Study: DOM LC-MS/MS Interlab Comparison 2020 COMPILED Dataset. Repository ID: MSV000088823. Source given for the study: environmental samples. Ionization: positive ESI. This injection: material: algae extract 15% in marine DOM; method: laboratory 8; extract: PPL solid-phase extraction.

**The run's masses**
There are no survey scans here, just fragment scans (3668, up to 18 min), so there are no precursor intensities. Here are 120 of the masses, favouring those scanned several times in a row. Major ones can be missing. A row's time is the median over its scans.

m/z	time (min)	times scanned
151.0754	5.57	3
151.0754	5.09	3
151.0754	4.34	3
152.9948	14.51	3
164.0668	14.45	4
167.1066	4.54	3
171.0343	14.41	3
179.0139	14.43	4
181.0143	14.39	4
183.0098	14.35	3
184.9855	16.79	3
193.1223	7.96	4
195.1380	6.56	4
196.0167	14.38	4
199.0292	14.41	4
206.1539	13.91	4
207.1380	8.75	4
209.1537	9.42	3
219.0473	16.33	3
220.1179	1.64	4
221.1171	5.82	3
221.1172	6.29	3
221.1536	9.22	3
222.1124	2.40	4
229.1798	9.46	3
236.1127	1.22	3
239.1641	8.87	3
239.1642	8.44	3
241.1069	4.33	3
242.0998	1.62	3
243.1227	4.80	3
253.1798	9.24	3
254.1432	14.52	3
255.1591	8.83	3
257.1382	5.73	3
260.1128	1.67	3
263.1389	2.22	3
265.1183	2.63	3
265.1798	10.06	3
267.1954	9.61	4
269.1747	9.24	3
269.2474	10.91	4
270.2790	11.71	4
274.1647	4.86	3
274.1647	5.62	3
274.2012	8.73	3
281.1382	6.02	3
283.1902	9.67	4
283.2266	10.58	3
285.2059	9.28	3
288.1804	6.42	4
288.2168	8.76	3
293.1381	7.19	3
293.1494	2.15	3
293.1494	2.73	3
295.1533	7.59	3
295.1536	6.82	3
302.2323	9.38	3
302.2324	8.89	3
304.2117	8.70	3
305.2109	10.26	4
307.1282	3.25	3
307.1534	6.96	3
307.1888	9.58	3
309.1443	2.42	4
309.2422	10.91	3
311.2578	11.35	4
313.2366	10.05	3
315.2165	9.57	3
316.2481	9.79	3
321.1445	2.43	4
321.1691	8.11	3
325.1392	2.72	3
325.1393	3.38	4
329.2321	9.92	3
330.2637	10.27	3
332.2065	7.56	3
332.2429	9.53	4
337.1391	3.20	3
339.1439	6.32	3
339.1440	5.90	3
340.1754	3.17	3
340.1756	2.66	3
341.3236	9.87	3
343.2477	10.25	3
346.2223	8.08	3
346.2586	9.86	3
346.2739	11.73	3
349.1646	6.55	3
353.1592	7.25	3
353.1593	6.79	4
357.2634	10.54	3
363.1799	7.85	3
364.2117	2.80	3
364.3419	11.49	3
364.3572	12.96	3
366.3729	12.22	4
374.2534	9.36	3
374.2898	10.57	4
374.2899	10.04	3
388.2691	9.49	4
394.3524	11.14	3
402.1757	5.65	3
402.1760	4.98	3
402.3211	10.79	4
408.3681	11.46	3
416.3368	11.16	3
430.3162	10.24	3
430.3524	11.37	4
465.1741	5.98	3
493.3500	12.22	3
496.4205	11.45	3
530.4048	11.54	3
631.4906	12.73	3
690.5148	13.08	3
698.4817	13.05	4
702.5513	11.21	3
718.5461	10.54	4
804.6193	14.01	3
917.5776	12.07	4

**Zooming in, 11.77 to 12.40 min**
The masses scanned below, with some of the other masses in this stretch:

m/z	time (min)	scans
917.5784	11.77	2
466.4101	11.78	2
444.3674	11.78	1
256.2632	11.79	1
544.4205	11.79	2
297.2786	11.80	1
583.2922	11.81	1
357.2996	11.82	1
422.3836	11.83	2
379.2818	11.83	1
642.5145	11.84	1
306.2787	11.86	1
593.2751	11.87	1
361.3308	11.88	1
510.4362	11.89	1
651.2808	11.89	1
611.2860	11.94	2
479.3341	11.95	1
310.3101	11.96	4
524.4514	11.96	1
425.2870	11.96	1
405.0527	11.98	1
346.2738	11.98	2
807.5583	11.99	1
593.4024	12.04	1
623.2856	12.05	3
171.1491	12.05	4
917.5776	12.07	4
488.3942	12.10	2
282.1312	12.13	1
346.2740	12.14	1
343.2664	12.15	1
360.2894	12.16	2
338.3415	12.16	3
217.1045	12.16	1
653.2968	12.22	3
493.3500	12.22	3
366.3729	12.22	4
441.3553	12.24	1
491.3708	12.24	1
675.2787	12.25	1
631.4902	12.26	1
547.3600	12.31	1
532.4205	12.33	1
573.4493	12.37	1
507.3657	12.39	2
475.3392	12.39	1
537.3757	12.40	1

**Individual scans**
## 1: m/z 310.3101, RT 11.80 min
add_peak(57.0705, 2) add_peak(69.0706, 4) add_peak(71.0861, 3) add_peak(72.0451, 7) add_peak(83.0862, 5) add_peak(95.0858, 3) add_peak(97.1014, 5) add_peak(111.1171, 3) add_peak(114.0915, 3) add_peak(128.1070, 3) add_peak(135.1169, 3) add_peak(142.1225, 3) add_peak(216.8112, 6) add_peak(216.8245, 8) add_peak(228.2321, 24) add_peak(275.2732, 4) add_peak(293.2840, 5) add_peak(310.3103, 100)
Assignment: Tentatively the lipid FA 20:1 amide (C20H39NO, [M+H]+). Confidence 0.50.
Peak assignments: m/z 310.3103 C20H40NO+ (precursor); m/z 293.2840 C20H37O+ (loss of NH3); m/z 275.2732 C20H35+ (loss of H2O + NH3); m/z 228.2321 C14H30NO+ (loss of C6H10); m/z 142.1225 C8H16NO+; m/z 135.1169 C10H15+; m/z 128.1070 C7H14NO+; m/z 114.0915 C6H12NO+; m/z 111.1171 C8H15+; m/z 97.1014 C7H13+; m/z 95.0858 C7H11+; m/z 83.0862 C6H11+; m/z 72.0451 C3H6NO+; m/z 71.0861 C5H11+; m/z 69.0706 C5H9+; m/z 57.0705 C4H9+

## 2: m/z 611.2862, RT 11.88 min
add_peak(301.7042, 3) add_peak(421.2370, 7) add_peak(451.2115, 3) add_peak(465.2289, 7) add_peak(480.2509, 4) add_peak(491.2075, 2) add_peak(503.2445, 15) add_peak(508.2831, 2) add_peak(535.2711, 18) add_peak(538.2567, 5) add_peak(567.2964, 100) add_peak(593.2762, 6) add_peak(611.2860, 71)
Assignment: Ion C35H39N4O6+, likely [M+H]+ of C35H38N4O6; structure open. Confidence 0.98. Likely class: Tetrapyrroles and derivatives.
Ranked candidates for C35H38N4O6 [M+H]+: CCC1c2cc3[nH]c4c(c3C)C(=O)C(C(=O)O)c4c3nc(cc4[nH]c(cc(n2)C1C)c(C(C)=O)c4C)C(C)C3CCC(=O)OC 0.19; CCC1c2cc3[nH]c4c(c3C)C(=O)C(C(=O)OC)c4c3nc(cc4[nH]c(cc(n2)C1C)c(C(C)=O)c4C)C(C)C3CCC(=O)O 0.04; none of these 0.77
Peak assignments: m/z 611.2860 C35H39N4O6+ (precursor); m/z 593.2762 C35H37N4O5+ (loss of H2O); m/z 567.2964 C34H39N4O4+ (loss of CO2); m/z 535.2711 C33H35N4O3+ (loss of C2H4O3); m/z 480.2509 C27H34N3O5+; m/z 465.2289 C29H29N4O2+

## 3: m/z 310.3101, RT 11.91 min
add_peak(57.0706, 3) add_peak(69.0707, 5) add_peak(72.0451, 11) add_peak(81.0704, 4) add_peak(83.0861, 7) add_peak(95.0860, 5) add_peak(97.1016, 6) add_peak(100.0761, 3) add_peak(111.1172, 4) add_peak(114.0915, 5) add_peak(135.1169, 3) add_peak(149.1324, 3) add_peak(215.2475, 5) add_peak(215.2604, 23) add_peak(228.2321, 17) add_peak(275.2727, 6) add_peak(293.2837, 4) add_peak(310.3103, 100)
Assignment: Composition C20H40NO+; not identified further. Confidence 1.00.
Peak assignments: m/z 310.3103 C20H40NO+ (precursor); m/z 293.2837 C20H37O+ (loss of NH3); m/z 228.2321 C14H30NO+ (loss of C6H10); m/z 149.1324 C11H17+; m/z 135.1169 C10H15+; m/z 114.0915 C6H12NO+; m/z 111.1172 C8H15+; m/z 100.0761 C5H10NO+; m/z 97.1016 C7H13+; m/z 95.0860 C7H11+; m/z 83.0861 C6H11+; m/z 81.0704 C6H9+; m/z 72.0451 C3H6NO+; m/z 69.0707 C5H9+; m/z 57.0706 C4H9+

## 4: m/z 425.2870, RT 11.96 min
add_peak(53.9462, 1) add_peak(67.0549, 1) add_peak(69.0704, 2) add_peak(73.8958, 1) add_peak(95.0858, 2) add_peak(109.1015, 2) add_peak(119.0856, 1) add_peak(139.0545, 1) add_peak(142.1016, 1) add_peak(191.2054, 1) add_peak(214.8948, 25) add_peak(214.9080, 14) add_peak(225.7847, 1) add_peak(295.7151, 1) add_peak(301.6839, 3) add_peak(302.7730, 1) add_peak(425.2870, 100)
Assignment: Composition C22H42NaO6+; not identified further. A better scan would help confirm this.

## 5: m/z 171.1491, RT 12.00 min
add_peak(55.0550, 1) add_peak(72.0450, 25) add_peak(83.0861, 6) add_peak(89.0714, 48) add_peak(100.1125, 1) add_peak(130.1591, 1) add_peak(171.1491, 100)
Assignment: Ion C9H19N2O+, likely [M+H]+ of C9H18N2O; structure open. Confidence 0.90.
Ranked candidates for C9H18N2O [M+H]+: 3-Cyclohexyl-1,1-dimethylurea, CN(C)C(=O)NC1CCCCC1 0.28; none of these 0.72
Peak assignments: m/z 171.1491 C9H19N2O+ (precursor); m/z 89.0714 C3H9N2O+ (loss of C6H10); m/z 83.0861 C6H11+ (loss of C3H8N2O); m/z 72.0450 C3H6NO+ (loss of C6H13N)

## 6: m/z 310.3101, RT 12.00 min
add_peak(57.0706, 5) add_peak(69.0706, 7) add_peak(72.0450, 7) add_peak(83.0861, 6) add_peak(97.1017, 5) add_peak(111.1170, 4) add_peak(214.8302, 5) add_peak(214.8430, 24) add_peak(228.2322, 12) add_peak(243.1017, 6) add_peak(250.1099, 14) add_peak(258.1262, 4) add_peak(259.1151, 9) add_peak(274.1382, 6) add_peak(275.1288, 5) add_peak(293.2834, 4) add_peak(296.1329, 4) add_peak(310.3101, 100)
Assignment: Composition C20H40NO+; not identified further. A better scan would help confirm this.

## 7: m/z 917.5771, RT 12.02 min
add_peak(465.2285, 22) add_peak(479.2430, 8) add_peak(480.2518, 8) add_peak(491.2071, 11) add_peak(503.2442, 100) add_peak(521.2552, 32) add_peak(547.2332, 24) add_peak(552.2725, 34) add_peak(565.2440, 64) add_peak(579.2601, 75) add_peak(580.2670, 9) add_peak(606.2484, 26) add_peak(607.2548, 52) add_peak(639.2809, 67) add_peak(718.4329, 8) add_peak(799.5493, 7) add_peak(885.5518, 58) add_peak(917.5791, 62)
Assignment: Ion formula probably C56H77N4O7+. Confidence 0.54.
Ranked candidates for C56H76N4O7 [M+H]+: C=Cc1c(C)c2cc3nc(c4c5nc(cc6[nH]c(cc1[nH]2)c(C)c6CC)C(C)=C5C(=O)OC4(OC)C(=O)OC)C(CCC(=O)OCC=C(C)CCCC(C)CCCC(C)CCCC(C)C)C3C 0.27; C=Cc1c2[nH]c(c1C)C=C1N=C(C(=C(O)C(=O)OC)C3=NC(=CC4=NC(=C2)C(C)=C4CC)C(C)=C3C(=O)OC)C(CCC(=O)OCC=C(C)CCCC(C)CCCC(C)CCCC(C)C)C1C 0.04; none of these 0.69
Peak assignments: m/z 917.5791 C56H77N4O7+ (precursor); m/z 885.5518 C55H73N4O6+ (loss of CH4O); m/z 639.2809 C36H39N4O7+; m/z 607.2548 C35H35N4O6+; m/z 579.2601 C34H35N4O5+; m/z 565.2440 C33H33N4O5+; m/z 552.2725 C30H38N3O7+; m/z 547.2332 C30H33N3O7+•; m/z 491.2071 C29H31O7+; m/z 479.2430 C29H35O6+

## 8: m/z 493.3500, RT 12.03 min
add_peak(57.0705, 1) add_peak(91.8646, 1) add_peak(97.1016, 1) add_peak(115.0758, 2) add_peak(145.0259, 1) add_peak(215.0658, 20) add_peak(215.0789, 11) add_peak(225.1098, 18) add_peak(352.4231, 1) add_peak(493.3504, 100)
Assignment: Ion formula probably C27H50NaO6+. A better scan would help confirm this.

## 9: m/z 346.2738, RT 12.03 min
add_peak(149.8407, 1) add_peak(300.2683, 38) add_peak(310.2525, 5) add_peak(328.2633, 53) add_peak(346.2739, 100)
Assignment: Composition C22H36NO2+; not identified further. Confidence 1.00.
Peak assignments: m/z 346.2739 C22H36NO2+ (precursor); m/z 328.2633 C22H34NO+ (loss of H2O); m/z 300.2683 C21H34N+ (loss of CH2O2)

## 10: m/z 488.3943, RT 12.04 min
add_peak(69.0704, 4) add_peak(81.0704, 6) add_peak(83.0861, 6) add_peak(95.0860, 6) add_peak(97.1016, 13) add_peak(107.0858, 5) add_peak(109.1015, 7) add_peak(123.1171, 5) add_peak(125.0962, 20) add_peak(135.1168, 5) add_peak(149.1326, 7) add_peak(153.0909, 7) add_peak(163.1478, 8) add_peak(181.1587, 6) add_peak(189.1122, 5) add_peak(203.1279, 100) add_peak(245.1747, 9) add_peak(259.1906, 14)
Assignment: Ion C27H54NO6+, likely [M+NH4]+ of C27H50O6; structure open. Confidence 0.95. Likely class: Fatty Acyls.
Peak assignments: m/z 259.1906 C14H27O4+; m/z 245.1747 C13H25O4+; m/z 203.1279 C10H19O4+; m/z 189.1122 C9H17O4+; m/z 181.1587 C12H21O+; m/z 163.1478 C12H19+; m/z 153.0909 C9H13O2+; m/z 149.1326 C11H17+; m/z 135.1168 C10H15+; m/z 125.0962 C8H13O+; m/z 123.1171 C9H15+; m/z 109.1015 C8H13+; m/z 107.0858 C8H11+; m/z 97.1016 C7H13+; m/z 95.0860 C7H11+; m/z 83.0861 C6H11+; m/z 81.0704 C6H9+; m/z 69.0704 C5H9+

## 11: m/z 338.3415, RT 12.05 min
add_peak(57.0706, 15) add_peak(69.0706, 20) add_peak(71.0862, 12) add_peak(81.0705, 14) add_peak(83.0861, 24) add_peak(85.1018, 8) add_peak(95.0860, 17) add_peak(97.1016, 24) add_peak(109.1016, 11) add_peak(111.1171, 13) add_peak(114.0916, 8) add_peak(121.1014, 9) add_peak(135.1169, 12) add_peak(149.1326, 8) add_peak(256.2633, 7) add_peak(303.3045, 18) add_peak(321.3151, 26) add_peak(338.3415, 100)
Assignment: Ion C22H44NO+, likely [M+H]+ of C22H43NO; structure open. Confidence 0.95. Likely class: Fatty Acyls.
Peak assignments: m/z 338.3415 C22H44NO+ (precursor); m/z 321.3151 C22H41O+ (loss of NH3); m/z 303.3045 C22H39+ (loss of H2O + NH3); m/z 256.2633 C16H34NO+ (loss of C6H10); m/z 149.1326 C11H17+; m/z 135.1169 C10H15+; m/z 121.1014 C9H13+; m/z 114.0916 C6H12NO+; m/z 111.1171 C8H15+; m/z 109.1016 C8H13+; m/z 97.1016 C7H13+; m/z 95.0860 C7H11+; m/z 85.1018 C6H13+; m/z 83.0861 C6H11+; m/z 81.0705 C6H9+; m/z 71.0862 C5H11+; m/z 69.0706 C5H9+; m/z 57.0706 C4H9+

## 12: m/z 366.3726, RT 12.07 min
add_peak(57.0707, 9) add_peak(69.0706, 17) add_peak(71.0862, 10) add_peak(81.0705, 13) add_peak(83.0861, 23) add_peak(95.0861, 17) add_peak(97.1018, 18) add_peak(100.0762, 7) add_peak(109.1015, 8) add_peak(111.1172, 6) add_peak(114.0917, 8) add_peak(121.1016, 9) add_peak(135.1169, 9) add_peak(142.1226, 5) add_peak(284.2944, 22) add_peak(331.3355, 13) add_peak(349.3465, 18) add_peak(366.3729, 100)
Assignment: Ion C24H48NO+, likely [M+H]+ of C24H47NO; structure open. Confidence 0.92. Likely class: Fatty Acyls.
Peak assignments: m/z 366.3729 C24H48NO+ (precursor); m/z 349.3465 C24H45O+ (loss of NH3); m/z 142.1226 C8H16NO+; m/z 135.1169 C10H15+; m/z 121.1016 C9H13+; m/z 114.0917 C6H12NO+; m/z 111.1172 C8H15+; m/z 109.1015 C8H13+; m/z 100.0762 C5H10NO+; m/z 97.1018 C7H13+; m/z 95.0861 C7H11+; m/z 83.0861 C6H11+; m/z 81.0705 C6H9+; m/z 71.0862 C5H11+; m/z 69.0706 C5H9+; m/z 57.0707 C4H9+

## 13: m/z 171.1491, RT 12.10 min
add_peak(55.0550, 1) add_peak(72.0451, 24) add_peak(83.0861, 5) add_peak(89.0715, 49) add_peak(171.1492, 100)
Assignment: Ion C9H19N2O+, likely [M+H]+ of C9H18N2O; structure open. Confidence 0.90.
Ranked candidates for C9H18N2O [M+H]+: 3-Cyclohexyl-1,1-dimethylurea, CN(C)C(=O)NC1CCCCC1 0.28; none of these 0.72
Peak assignments: m/z 171.1492 C9H19N2O+ (precursor); m/z 89.0715 C3H9N2O+ (loss of C6H10); m/z 83.0861 C6H11+ (loss of C3H8N2O); m/z 72.0451 C3H6NO+ (loss of C6H13N)

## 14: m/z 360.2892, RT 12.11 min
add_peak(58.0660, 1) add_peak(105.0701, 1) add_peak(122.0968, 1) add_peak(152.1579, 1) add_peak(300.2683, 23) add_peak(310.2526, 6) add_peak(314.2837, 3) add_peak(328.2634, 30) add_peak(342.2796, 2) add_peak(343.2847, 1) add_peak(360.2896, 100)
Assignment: Composition C23H38NO2+; not identified further. Confidence 0.99.
Peak assignments: m/z 360.2896 C23H38NO2+ (precursor); m/z 342.2796 C23H36NO+ (loss of H2O); m/z 328.2634 C22H34NO+ (loss of CH4O); m/z 310.2526 C22H32N+; m/z 300.2683 C21H34N+ (loss of C2H4O2)

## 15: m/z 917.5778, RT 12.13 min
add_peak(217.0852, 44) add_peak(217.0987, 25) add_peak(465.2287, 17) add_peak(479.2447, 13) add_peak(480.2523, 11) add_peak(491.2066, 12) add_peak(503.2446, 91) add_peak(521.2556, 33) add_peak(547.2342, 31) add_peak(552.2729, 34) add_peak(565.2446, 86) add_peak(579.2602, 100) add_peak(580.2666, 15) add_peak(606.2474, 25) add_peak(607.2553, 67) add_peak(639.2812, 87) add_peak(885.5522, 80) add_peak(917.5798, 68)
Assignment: Ion formula probably C56H77N4O7+. Confidence 0.54.
Ranked candidates for C56H76N4O7 [M+H]+: C=Cc1c(C)c2cc3nc(c4c5nc(cc6[nH]c(cc1[nH]2)c(C)c6CC)C(C)=C5C(=O)OC4(OC)C(=O)OC)C(CCC(=O)OCC=C(C)CCCC(C)CCCC(C)CCCC(C)C)C3C 0.26; C=Cc1c2[nH]c(c1C)C=C1N=C(C(=C(O)C(=O)OC)C3=NC(=CC4=NC(=C2)C(C)=C4CC)C(C)=C3C(=O)OC)C(CCC(=O)OCC=C(C)CCCC(C)CCCC(C)CCCC(C)C)C1C 0.04; none of these 0.70
Peak assignments: m/z 917.5798 C56H77N4O7+ (precursor); m/z 885.5522 C55H73N4O6+ (loss of CH4O); m/z 639.2812 C36H39N4O7+; m/z 607.2553 C35H35N4O6+; m/z 606.2474 C35H34N4O6+•; m/z 579.2602 C34H35N4O5+; m/z 565.2446 C33H33N4O5+; m/z 552.2729 C30H38N3O7+; m/z 547.2342 C33H31N4O4+; m/z 491.2066 C29H31O7+; m/z 217.0852 C11H11N3O2+•

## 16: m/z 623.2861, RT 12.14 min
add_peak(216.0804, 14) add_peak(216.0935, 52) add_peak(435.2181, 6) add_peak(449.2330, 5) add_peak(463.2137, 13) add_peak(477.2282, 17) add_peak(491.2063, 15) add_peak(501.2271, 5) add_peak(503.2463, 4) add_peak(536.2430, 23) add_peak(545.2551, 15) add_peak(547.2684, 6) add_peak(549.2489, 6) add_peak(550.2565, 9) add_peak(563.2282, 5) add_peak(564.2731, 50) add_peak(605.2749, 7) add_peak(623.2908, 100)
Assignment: Ion C36H39N4O6+, likely [M+H]+ of C36H38N4O6; structure open. Confidence 0.96. Likely class: Tetrapyrroles and derivatives.
Peak assignments: m/z 623.2908 C36H39N4O6+ (precursor); m/z 564.2731 C34H36N4O4+•; m/z 545.2551 C34H33N4O3+ (loss of C2H6O3); m/z 503.2463 C32H31N4O2+; m/z 491.2063 C27H29N3O6+•; m/z 449.2330 C28H33O5+; m/z 216.0935 C17H12+•; m/z 216.0804 C16H10N+

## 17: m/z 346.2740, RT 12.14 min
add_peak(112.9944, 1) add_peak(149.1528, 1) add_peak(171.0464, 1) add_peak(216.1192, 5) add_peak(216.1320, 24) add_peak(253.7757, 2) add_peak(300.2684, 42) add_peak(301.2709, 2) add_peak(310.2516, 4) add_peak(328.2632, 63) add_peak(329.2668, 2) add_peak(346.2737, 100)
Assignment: Losses from the precursor: H2O to 328.2632, CH2O2 to 300.2684. Formula: undetermined. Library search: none.

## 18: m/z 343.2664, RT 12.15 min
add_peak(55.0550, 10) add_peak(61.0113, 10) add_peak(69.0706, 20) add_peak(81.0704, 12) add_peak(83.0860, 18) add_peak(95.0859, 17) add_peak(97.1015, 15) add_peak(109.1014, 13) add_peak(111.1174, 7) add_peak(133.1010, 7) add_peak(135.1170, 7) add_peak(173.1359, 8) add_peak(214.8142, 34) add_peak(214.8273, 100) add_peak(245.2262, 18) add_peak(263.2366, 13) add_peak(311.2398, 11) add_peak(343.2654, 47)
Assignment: By mass alone: 135.1170 C10H15+, 133.1010 C10H13+, 111.1174 C8H15+, 109.1014 C8H13+, 97.1015 C7H13+, 95.0859 C7H11+, 83.0860 C6H11+, 81.0704 C6H9+. Formula: undetermined. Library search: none.

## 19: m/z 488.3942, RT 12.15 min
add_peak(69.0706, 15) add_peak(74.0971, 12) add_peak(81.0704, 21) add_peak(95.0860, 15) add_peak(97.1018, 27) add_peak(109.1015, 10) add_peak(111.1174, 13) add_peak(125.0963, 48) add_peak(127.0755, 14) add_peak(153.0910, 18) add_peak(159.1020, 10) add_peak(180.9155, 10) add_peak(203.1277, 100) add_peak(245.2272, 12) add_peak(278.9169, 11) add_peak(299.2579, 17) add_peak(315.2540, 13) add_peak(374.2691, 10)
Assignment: Ion C27H54NO6+, likely [M+NH4]+ of C27H50O6; structure open. Confidence 0.93. Likely class: Fatty Acyls.
Peak assignments: m/z 315.2540 C18H35O4+; m/z 299.2579 C18H35O3+; m/z 245.2272 C18H29+; m/z 203.1277 C10H19O4+; m/z 159.1020 C8H15O3+; m/z 153.0910 C9H13O2+; m/z 127.0755 C7H11O2+; m/z 125.0963 C8H13O+; m/z 111.1174 C8H15+; m/z 109.1015 C8H13+; m/z 97.1018 C7H13+; m/z 95.0860 C7H11+; m/z 81.0704 C6H9+; m/z 69.0706 C5H9+

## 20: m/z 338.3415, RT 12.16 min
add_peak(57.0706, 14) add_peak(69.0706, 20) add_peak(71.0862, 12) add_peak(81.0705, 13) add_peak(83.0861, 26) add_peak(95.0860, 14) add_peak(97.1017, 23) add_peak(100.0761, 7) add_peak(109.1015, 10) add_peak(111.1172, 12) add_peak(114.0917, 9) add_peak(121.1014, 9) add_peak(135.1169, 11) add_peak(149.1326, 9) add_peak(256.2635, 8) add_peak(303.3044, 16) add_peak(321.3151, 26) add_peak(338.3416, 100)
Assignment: Ion C22H44NO+, likely [M+H]+ of C22H43NO; structure open. Confidence 0.95. Likely class: Fatty Acyls.
Peak assignments: m/z 338.3416 C22H44NO+ (precursor); m/z 321.3151 C22H41O+ (loss of NH3); m/z 303.3044 C22H39+ (loss of H2O + NH3); m/z 256.2635 C16H34NO+ (loss of C6H10); m/z 149.1326 C11H17+; m/z 135.1169 C10H15+; m/z 121.1014 C9H13+; m/z 114.0917 C6H12NO+; m/z 111.1172 C8H15+; m/z 109.1015 C8H13+; m/z 100.0761 C5H10NO+; m/z 97.1017 C7H13+; m/z 95.0860 C7H11+; m/z 83.0861 C6H11+; m/z 81.0705 C6H9+; m/z 71.0862 C5H11+; m/z 69.0706 C5H9+; m/z 57.0706 C4H9+

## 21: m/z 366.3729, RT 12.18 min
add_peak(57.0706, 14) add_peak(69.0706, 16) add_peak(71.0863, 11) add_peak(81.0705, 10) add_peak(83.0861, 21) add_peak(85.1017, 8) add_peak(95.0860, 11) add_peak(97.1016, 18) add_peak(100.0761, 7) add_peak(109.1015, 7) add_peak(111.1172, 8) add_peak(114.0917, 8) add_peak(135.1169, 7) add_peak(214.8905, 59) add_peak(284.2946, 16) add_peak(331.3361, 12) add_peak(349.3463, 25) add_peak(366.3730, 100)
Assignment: Composition C24H48NO+; not identified further. Confidence 1.00. Likely class: Fatty Acyls.
Peak assignments: m/z 366.3730 C24H48NO+ (precursor); m/z 349.3463 C24H45O+ (loss of NH3); m/z 331.3361 C24H43+ (loss of H2O + NH3); m/z 284.2946 C18H38NO+ (loss of C6H10); m/z 135.1169 C10H15+; m/z 114.0917 C6H12NO+; m/z 111.1172 C8H15+; m/z 109.1015 C8H13+; m/z 100.0761 C5H10NO+; m/z 97.1016 C7H13+; m/z 95.0860 C7H11+; m/z 85.1017 C6H13+; m/z 83.0861 C6H11+; m/z 81.0705 C6H9+; m/z 71.0863 C5H11+; m/z 69.0706 C5H9+; m/z 57.0706 C4H9+

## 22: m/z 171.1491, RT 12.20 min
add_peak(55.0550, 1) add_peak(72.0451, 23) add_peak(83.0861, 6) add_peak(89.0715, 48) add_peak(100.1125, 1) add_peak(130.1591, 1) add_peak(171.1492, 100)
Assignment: Ion C9H19N2O+, likely [M+H]+ of C9H18N2O; structure open. Confidence 0.90.
Ranked candidates for C9H18N2O [M+H]+: 3-Cyclohexyl-1,1-dimethylurea, CN(C)C(=O)NC1CCCCC1 0.28; none of these 0.72
Peak assignments: m/z 171.1492 C9H19N2O+ (precursor); m/z 89.0715 C3H9N2O+ (loss of C6H10); m/z 83.0861 C6H11+ (loss of C3H8N2O); m/z 72.0451 C3H6NO+ (loss of C6H13N)

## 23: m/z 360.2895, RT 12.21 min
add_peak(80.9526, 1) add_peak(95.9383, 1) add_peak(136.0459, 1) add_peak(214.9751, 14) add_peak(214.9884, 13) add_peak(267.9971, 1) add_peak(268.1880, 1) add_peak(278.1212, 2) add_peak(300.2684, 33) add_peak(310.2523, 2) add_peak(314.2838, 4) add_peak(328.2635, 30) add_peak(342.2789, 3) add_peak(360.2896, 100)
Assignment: Composition C23H38NO2+; not identified further. Confidence 0.99.
Peak assignments: m/z 360.2896 C23H38NO2+ (precursor); m/z 342.2789 C23H36NO+ (loss of H2O); m/z 328.2635 C22H34NO+ (loss of CH4O); m/z 300.2684 C21H34N+ (loss of C2H4O2)

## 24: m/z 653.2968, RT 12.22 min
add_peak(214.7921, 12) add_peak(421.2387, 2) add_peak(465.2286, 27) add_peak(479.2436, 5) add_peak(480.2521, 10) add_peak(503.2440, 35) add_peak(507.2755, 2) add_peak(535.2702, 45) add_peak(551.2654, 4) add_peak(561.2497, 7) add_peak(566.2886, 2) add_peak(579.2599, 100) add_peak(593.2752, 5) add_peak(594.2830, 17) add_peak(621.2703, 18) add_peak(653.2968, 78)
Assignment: Ion C37H41N4O7+, likely [M+H]+ of C37H40N4O7; structure open. Confidence 0.96. Likely class: Tetrapyrroles and derivatives.
Ranked candidates for C37H40N4O7 [M+H]+: C=Cc1c(C)c2cc3nc(c4c5nc(cc6[nH]c(cc1[nH]2)c(C)c6CC)C(C)=C5C(=O)OC4(OC)C(=O)OC)C(CCC(=O)OC)C3C 0.30; C=Cc1c2[nH]c(c1C)C=C1N=C(C(=C(O)C(=O)OC)C3=NC(=CC4=NC(=C2)C(C)=C4CC)C(C)=C3C(=O)OC)C(CCC(=O)OC)C1C 0.24; CCC1=C(C=O)c2cc3[nH]c(cc4nc(c5c6[nH]c(cc1n2)c(C)c6C(=O)C5(OC)C(=O)OC)C(CCC(=O)OC)C4C)c(C)c3CC (in silico) 0.03; none of these 0.43
Peak assignments: m/z 653.2968 C37H41N4O7+ (precursor); m/z 621.2703 C36H37N4O6+ (loss of CH4O); m/z 593.2752 C35H37N4O5+ (loss of C2H4O2); m/z 579.2599 C34H35N4O5+ (loss of C3H6O2); m/z 561.2497 C34H33N4O4+ (loss of C3H8O3); m/z 479.2436 C29H35O6+

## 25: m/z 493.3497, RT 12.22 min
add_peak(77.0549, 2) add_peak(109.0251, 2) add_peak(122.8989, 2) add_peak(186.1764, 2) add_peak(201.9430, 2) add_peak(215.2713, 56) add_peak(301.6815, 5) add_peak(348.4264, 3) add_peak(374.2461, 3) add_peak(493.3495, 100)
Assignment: Ion formula probably C27H50NaO6+. A better scan would help confirm this.

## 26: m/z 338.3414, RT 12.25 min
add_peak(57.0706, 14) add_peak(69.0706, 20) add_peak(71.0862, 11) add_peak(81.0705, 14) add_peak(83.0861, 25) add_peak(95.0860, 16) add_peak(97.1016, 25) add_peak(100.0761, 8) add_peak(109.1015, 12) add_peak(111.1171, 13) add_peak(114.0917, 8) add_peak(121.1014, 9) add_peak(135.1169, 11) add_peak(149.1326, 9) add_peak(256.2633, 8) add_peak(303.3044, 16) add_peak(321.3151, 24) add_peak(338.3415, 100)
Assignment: Ion C22H44NO+, likely [M+H]+ of C22H43NO; structure open. Confidence 0.96. Likely class: Fatty Acyls.
Peak assignments: m/z 338.3415 C22H44NO+ (precursor); m/z 321.3151 C22H41O+ (loss of NH3); m/z 303.3044 C22H39+ (loss of H2O + NH3); m/z 256.2633 C16H34NO+ (loss of C6H10); m/z 149.1326 C11H17+; m/z 135.1169 C10H15+; m/z 121.1014 C9H13+; m/z 114.0917 C6H12NO+; m/z 111.1171 C8H15+; m/z 109.1015 C8H13+; m/z 100.0761 C5H10NO+; m/z 97.1016 C7H13+; m/z 95.0860 C7H11+; m/z 83.0861 C6H11+; m/z 81.0705 C6H9+; m/z 71.0862 C5H11+; m/z 69.0706 C5H9+; m/z 57.0706 C4H9+

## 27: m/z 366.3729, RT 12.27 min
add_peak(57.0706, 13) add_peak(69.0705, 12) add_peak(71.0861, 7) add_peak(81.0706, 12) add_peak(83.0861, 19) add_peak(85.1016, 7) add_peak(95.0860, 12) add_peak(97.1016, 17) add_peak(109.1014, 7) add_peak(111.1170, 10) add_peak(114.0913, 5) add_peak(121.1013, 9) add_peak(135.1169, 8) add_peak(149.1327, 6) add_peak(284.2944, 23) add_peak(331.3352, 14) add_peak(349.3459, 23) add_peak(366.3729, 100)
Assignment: Composition C24H48NO+; not identified further. Confidence 1.00. Likely class: Fatty Acyls.
Peak assignments: m/z 366.3729 C24H48NO+ (precursor); m/z 149.1327 C11H17+; m/z 135.1169 C10H15+; m/z 121.1013 C9H13+; m/z 114.0913 C6H12NO+; m/z 111.1170 C8H15+; m/z 109.1014 C8H13+; m/z 97.1016 C7H13+; m/z 95.0860 C7H11+; m/z 85.1016 C6H13+; m/z 83.0861 C6H11+; m/z 81.0706 C6H9+; m/z 71.0861 C5H11+; m/z 69.0705 C5H9+; m/z 57.0706 C4H9+

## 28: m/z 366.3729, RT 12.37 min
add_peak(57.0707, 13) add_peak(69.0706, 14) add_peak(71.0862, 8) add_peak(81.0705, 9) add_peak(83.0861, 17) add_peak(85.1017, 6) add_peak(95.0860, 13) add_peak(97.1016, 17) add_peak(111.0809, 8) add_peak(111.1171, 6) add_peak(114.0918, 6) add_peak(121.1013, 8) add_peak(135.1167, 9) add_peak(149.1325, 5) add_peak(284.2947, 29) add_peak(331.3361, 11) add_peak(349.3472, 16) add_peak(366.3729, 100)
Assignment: Ion C24H48NO+, likely [M+H]+ of C24H47NO; structure open. Confidence 0.91. Likely class: Fatty Acyls.
Peak assignments: m/z 366.3729 C24H48NO+ (precursor); m/z 349.3472 C24H45O+ (loss of NH3); m/z 331.3361 C24H43+ (loss of H2O + NH3); m/z 284.2947 C18H38NO+ (loss of C6H10); m/z 149.1325 C11H17+; m/z 135.1167 C10H15+; m/z 121.1013 C9H13+; m/z 114.0918 C6H12NO+; m/z 111.1171 C8H15+; m/z 111.0809 C7H11O+; m/z 97.1016 C7H13+; m/z 95.0860 C7H11+; m/z 85.1017 C6H13+; m/z 83.0861 C6H11+; m/z 81.0705 C6H9+; m/z 71.0862 C5H11+; m/z 69.0706 C5H9+; m/z 57.0707 C4H9+

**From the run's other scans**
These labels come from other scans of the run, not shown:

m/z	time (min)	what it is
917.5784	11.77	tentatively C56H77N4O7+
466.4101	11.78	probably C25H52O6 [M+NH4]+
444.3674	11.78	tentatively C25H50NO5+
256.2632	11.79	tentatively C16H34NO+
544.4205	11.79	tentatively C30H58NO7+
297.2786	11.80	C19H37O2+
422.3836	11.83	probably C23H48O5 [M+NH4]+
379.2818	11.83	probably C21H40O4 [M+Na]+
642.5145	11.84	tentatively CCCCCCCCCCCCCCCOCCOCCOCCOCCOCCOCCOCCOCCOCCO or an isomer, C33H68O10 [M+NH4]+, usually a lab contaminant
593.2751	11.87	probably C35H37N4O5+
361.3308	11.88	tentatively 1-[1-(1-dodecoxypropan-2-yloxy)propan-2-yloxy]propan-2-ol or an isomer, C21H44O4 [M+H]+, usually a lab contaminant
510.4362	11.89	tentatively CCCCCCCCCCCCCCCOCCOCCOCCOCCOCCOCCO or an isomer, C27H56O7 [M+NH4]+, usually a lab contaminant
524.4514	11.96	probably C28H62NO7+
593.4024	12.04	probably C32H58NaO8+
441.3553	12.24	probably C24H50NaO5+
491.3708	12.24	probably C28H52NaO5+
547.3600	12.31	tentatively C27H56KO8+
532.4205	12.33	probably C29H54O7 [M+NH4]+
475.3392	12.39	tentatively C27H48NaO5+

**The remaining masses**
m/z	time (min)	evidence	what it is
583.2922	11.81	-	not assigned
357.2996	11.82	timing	probably [M+H]+ of the molecule that gives 379.2818 (C21H40O4)
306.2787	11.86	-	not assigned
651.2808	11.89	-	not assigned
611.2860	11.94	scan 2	probably C35H38N4O6 [M+H]+
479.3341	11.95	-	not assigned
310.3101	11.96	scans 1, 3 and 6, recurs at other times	tentatively FA 20:1 amide, C20H39NO [M+H]+, usually a lab contaminant (perhaps background, or a peak's tail)
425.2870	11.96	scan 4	probably C22H42NaO6+
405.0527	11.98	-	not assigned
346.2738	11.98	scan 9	C22H36NO2+
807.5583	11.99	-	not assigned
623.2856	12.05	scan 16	probably C36H38N4O6 [M+H]+
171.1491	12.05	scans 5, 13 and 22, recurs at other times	probably C9H18N2O [M+H]+ (perhaps background, or a peak's tail)
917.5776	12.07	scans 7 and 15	tentatively C56H77N4O7+
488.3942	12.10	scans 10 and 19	probably C27H50O6 [M+NH4]+
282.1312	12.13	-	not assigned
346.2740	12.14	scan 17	not assigned
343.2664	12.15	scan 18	not assigned
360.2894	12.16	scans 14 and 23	C23H38NO2+
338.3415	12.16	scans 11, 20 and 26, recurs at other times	probably C22H43NO [M+H]+ (perhaps background, or a peak's tail)
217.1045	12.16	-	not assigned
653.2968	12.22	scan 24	probably C37H40N4O7 [M+H]+
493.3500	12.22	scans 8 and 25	tentatively C27H50NaO6+
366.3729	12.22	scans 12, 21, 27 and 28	probably C24H47NO [M+H]+
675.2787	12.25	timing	probably [M+Na]+ of the molecule that gives 653.2968 (C37H40N4O7)
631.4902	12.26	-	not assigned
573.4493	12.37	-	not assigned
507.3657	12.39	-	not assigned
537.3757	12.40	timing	probably [M+Na]+ of the molecule that gives 532.4205 (C29H54O7)

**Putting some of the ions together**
- At 11.83 min, 2 masses probably come from one molecule, C21H40O4: 379.2818 [M+Na]+ and 357.2996 [M+H]+.
- At 12.22 min, 2 masses probably come from one molecule, C37H40N4O7: 653.2968 [M+H]+ and 675.2787 [M+Na]+.
- At 12.33 min, 2 masses probably come from one molecule, C29H54O7: 532.4205 [M+NH4]+ and 537.3757 [M+Na]+.